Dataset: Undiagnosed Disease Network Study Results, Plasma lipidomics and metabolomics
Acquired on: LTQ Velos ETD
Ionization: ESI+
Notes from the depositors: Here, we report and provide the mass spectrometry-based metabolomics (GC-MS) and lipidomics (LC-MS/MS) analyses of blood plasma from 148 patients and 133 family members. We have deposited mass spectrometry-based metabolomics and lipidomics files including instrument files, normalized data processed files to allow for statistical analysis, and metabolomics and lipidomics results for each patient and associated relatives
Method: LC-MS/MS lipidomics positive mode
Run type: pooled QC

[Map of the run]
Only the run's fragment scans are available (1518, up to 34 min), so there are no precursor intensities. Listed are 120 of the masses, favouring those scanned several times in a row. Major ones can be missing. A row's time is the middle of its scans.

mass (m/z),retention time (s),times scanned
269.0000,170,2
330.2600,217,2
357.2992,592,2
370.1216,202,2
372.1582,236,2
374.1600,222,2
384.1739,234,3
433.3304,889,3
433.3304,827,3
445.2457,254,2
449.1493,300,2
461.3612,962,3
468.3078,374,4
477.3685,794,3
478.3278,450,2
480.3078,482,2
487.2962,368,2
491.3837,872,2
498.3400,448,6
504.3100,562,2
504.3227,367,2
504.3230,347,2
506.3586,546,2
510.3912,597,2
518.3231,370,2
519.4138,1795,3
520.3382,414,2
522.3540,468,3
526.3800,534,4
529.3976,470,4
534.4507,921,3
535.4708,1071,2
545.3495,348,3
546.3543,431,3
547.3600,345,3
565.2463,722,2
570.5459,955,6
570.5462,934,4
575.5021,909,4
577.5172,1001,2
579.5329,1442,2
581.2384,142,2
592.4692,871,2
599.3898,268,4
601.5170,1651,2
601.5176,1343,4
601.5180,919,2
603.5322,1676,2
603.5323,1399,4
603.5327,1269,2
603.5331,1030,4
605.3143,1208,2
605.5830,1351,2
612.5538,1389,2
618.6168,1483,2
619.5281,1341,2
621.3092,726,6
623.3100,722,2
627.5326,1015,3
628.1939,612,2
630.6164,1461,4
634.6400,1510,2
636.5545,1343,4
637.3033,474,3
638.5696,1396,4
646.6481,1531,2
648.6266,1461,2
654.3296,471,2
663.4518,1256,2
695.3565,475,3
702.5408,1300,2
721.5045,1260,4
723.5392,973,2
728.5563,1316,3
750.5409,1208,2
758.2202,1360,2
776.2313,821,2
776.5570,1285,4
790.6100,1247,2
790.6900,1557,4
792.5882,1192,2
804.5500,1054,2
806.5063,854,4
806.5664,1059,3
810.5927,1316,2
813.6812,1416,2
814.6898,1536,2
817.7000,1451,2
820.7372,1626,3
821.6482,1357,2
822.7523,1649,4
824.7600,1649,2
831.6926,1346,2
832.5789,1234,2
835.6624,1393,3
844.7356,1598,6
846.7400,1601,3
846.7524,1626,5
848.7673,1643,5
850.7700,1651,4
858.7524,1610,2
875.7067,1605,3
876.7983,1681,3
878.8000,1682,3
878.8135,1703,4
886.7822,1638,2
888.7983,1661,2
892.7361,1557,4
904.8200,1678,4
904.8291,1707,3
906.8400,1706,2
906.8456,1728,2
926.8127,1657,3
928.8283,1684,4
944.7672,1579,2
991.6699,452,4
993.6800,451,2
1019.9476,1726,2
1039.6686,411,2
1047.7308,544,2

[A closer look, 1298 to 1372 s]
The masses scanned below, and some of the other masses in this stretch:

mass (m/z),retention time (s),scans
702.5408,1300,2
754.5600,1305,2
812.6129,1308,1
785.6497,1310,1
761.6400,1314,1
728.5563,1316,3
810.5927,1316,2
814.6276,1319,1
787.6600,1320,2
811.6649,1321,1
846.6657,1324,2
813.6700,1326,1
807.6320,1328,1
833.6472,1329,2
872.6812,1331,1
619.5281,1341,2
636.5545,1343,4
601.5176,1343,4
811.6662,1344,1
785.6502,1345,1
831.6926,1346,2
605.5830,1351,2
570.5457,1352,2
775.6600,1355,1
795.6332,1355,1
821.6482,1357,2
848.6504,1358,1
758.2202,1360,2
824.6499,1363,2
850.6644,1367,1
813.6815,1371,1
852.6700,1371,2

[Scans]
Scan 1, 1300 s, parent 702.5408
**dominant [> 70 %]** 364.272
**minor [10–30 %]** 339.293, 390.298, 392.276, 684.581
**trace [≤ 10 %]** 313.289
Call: C39H77NO7P+; most likely C39H76NO7P as [M+H]+. No structure assigned. Class: Glycerophospholipids.
Peaks: 339.293 C24H37N+•; 313.289 C23H37+

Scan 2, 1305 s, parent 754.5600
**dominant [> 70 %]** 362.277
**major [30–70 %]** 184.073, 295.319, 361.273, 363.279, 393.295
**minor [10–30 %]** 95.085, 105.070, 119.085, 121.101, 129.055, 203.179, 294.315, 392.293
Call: Fragments with one fitting formula: 129.055 C6H9O3+, 121.101 C9H13+, 119.085 C9H11+, 105.070 C8H9+, 95.085 C7H11+.

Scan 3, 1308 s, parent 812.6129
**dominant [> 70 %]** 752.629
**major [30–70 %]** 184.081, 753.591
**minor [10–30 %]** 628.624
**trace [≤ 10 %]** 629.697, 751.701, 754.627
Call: Likely the lipid PC 38:3 (C46H86NO8P, [M+H]+). This scan alone may not settle the call.
Peaks: 628.624 C39H82NO4+

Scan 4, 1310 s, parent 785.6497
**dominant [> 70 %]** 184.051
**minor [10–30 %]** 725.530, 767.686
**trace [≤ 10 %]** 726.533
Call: Best ion formula, uncertain: C45H90N2O6P+.

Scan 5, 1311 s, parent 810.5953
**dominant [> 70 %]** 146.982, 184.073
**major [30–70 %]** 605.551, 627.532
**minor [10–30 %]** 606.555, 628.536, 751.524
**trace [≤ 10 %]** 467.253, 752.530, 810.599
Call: Best ion formula, uncertain: C44H86NNaO8P+. This scan alone may not settle the call.
Peaks: 810.599 C44H86NNaO8P+ (precursor); 751.524 C41H77NaO8P+; 467.253 C23H41NaO6P+; 146.982 C2H5NaO4P+

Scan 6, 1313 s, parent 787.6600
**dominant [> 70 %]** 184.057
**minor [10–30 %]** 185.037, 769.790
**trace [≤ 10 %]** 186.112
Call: Best ion formula, uncertain: C45H90N2O6P+. What was isolated is the M+2 isotope of that ion.

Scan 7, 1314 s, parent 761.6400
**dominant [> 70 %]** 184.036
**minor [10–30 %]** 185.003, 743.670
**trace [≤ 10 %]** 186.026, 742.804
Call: A weak lead: SM 38:1;O2, C43H87N2O6P, [M+H]+. What was isolated is the M+2 isotope of that ion.

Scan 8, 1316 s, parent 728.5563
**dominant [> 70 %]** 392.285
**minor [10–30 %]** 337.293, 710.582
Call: Composition C41H79NO7P+; not identified further. Class: Glycerophospholipids. This scan alone may not settle the call.

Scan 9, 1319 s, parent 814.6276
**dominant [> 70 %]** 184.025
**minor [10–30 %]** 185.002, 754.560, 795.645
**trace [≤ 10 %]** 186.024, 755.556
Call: Best ion formula, uncertain: C46H89NO8P+. This scan alone may not settle the call.

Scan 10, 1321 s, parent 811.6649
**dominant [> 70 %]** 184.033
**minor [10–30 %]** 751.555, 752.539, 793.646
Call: Best ion formula, uncertain: C47H92N2O6P+. This scan alone may not settle the call. Much of the strong signal is not assigned to this ion.

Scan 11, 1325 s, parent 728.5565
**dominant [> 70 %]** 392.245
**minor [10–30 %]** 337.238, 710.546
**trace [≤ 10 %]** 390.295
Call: Composition C41H79NO7P+; not identified further. This scan alone may not settle the call.

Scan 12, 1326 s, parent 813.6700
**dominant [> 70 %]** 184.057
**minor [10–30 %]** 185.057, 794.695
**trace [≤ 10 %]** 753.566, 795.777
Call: Best ion formula, uncertain: C47H92N2O6P+. What was isolated is the M+2 isotope of that ion.

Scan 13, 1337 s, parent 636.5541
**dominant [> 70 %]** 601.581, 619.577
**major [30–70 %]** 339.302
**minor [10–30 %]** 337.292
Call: Best ion formula, uncertain: C39H74NO5+. This scan alone may not settle the call. Much of the strong signal is not assigned to this ion.

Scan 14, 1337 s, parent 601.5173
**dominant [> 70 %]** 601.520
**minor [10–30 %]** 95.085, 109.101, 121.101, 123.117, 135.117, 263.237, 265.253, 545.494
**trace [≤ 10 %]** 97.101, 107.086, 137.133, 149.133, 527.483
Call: Best ion formula, uncertain: C39H69O4+.
Peaks: 601.520 C39H69O4+ (precursor); 545.494 C36H65O3+; 527.483 C36H63O2+; 265.253 C18H33O+; 263.237 C18H31O+; 149.133 C11H17+; 137.133 C10H17+; 135.117 C10H15+; 123.117 C9H15+; 121.101 C9H13+; 109.101 C8H13+; 107.086 C8H11+; 97.101 C7H13+; 95.085 C7H11+

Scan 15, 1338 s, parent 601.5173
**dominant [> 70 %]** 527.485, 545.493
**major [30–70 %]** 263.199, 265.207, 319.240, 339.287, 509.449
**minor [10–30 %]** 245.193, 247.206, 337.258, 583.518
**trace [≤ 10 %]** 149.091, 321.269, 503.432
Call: Best ion formula, uncertain: C39H69O4+. This scan alone may not settle the call.

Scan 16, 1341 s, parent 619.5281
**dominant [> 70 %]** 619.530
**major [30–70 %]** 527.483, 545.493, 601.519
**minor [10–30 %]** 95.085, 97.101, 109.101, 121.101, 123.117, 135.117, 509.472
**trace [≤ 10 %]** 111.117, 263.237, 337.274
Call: C39H71O5+; most likely C39H70O5 as [M+H]+. No structure assigned.
Peaks: 619.530 C39H71O5+ (precursor); 601.519 C39H69O4+; 545.493 C36H65O3+; 527.483 C36H63O2+; 509.472 C36H61O+; 337.274 C21H37O3+; 263.237 C18H31O+; 135.117 C10H15+; 123.117 C9H15+; 121.101 C9H13+; 111.117 C8H15+; 109.101 C8H13+; 97.101 C7H13+; 95.085 C7H11+

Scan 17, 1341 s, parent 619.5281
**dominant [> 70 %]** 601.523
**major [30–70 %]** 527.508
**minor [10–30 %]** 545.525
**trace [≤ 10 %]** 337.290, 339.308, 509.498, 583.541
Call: Composition C39H71O5+; not identified further. This scan alone may not settle the call.

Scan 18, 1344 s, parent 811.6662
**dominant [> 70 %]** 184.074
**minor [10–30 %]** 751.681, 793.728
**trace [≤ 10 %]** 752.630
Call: [M+H]+ of SM 42:3;O2, C47H91N2O6P (rule-based lipid annotation). Sum composition; the individual chains are not resolved.
Peaks: 752.630 C45H87NO5P+; 184.074 C5H15NO4P+

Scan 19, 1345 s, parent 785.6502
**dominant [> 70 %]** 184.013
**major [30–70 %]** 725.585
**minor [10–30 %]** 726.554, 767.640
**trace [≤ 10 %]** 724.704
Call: Likely the lipid SM 40:2;O2 (C45H89N2O6P, [M+H]+).
Peaks: 767.640 C45H88N2O5P+; 725.585 C43H82O6P+

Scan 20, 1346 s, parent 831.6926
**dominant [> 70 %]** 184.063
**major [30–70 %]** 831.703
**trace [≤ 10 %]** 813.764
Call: C47H96N2O7P+; most likely C47H95N2O7P as [M+H]+. No structure assigned. This scan alone may not settle the call.
Peaks: 831.703 C47H96N2O7P+ (precursor); 184.063 C11H8N2O+•

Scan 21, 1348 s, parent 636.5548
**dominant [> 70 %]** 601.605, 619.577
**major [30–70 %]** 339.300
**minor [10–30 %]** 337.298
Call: Appears at about the same time as scan 16, and together they fit one molecule, C39H70O5, as [M+H]+ there and [M+NH4]+ here. The ion is then C39H74NO5+.

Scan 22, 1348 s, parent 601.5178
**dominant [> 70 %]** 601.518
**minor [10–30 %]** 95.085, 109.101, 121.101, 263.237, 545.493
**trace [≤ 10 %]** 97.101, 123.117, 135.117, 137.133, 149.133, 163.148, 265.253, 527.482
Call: Appears at about the same time as scan 16, and together they fit one molecule, C39H70O5, as [M+H]+ there and [M+H-H2O]+ here. So this ion is probably C39H69O4+.
Peaks: 601.518 C39H69O4+ (precursor); 545.493 C36H65O3+; 527.482 C36H63O2+; 265.253 C18H33O+; 263.237 C18H31O+; 163.148 C12H19+; 149.133 C11H17+; 137.133 C10H17+; 135.117 C10H15+; 123.117 C9H15+; 121.101 C9H13+; 109.101 C8H13+; 97.101 C7H13+; 95.085 C7H11+

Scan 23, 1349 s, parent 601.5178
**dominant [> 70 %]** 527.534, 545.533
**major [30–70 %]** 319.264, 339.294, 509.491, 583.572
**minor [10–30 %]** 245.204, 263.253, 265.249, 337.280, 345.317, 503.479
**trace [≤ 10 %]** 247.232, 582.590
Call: Elutes with scan 16, and the two masses fit one molecule, C39H70O5, as [M+H]+ there and [M+H-H2O]+ here. The ion is then C39H69O4+.

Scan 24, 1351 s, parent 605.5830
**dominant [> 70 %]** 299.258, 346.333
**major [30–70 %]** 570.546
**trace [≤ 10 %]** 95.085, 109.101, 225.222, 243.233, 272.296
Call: Mass differences fit H2O + NH3 to 570.546. Fragments with one fitting formula: 95.085 C7H11+.

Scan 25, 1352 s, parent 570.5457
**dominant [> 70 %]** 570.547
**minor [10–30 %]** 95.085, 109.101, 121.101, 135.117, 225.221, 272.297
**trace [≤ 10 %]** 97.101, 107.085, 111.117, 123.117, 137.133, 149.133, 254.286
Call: Best ion formula, uncertain: C35H72NO4+. This scan alone may not settle the call.
Peaks: 570.547 C35H72NO4+ (precursor); 225.221 C15H29O+; 149.133 C11H17+; 137.133 C10H17+; 135.117 C10H15+; 123.117 C9H15+; 121.101 C9H13+; 111.117 C8H15+; 109.101 C8H13+; 107.085 C8H11+; 97.101 C7H13+; 95.085 C7H11+

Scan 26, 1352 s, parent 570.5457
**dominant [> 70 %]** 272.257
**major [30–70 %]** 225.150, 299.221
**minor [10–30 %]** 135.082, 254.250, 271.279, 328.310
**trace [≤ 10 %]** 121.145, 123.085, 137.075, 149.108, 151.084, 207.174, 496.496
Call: Best ion formula, uncertain: C35H72NO4+.
Peaks: 299.221 C17H31O4+; 272.257 C16H34NO2+; 207.174 C14H23O+

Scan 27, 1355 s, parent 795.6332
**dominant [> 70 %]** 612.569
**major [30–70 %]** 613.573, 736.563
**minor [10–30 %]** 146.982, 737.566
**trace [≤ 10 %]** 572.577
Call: C44H89N2NaO6P+; most likely C44H89N2O6P as [M+Na]+. No structure assigned. Class: Sphingolipids.
Peaks: 736.563 C41H80NNaO6P+; 146.982 C2H5NaO4P+

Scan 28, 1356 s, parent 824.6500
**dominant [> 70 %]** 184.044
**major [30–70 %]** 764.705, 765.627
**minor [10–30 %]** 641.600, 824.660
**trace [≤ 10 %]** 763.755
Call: Best ion formula, uncertain: C48H91NO7P+. Class: Glycerophospholipids. This scan alone may not settle the call.

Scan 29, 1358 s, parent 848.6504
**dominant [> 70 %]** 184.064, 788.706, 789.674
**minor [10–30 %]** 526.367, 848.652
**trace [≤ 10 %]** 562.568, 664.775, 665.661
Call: Best ion formula, uncertain: C50H91NO7P+. This scan alone may not settle the call. Much of the strong signal is not assigned to this ion.

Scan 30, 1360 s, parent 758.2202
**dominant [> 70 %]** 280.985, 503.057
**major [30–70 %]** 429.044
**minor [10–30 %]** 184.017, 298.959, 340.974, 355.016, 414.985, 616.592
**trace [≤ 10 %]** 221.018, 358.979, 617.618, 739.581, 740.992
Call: Reads as siloxane background ion. This scan alone may not settle the call.

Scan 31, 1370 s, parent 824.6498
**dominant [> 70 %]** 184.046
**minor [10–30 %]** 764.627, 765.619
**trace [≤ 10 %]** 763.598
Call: Best ion formula, uncertain: C48H91NO7P+. This scan alone may not settle the call.

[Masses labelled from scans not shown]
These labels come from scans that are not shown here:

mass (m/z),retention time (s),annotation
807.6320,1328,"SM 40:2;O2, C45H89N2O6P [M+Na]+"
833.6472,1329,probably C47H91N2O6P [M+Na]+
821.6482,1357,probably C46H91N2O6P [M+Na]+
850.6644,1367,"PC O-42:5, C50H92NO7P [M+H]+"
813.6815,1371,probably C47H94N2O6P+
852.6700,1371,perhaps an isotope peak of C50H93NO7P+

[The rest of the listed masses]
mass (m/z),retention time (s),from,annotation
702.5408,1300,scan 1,probably C39H76NO7P [M+H]+
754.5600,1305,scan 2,unknown
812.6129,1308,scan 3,"likely PC 38:3, C46H86NO8P [M+H]+"
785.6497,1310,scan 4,tentatively C45H90N2O6P+
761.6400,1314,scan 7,perhaps an isotope peak of C43H88N2O6P+
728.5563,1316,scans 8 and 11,probably C41H79NO7P+
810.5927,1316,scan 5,tentatively C44H86NNaO8P+
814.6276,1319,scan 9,tentatively C46H89NO8P+
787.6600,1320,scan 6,perhaps an isotope peak of C45H90N2O6P+
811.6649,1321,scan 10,tentatively C47H92N2O6P+ (the spectrum may be mixed)
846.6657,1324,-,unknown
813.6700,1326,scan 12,perhaps an isotope peak of C47H92N2O6P+
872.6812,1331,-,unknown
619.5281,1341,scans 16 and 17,probably C39H70O5 [M+H]+
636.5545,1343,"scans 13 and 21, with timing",probably [M+NH4]+ of the molecule that gives 619.5281 (C39H70O5)
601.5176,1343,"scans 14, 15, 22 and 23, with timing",probably [M+H-H2O]+ of the molecule that gives 619.5281 (C39H70O5)
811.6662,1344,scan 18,"SM 42:3;O2, C47H91N2O6P [M+H]+"
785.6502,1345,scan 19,"likely SM 40:2;O2, C45H89N2O6P [M+H]+"
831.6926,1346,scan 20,probably C47H95N2O7P [M+H]+
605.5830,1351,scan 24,unknown
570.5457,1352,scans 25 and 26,tentatively C35H72NO4+
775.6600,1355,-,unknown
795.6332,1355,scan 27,probably C44H89N2O6P [M+Na]+
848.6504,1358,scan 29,tentatively C50H91NO7P+ (the spectrum may be mixed)
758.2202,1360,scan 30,probably a siloxane background ion
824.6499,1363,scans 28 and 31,tentatively C48H91NO7P+

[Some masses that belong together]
- At 1341 s, 3 masses probably come from one molecule, C39H70O5: 619.5281 [M+H]+, 636.5545 [M+NH4]+ and 601.5176 [M+H-H2O]+.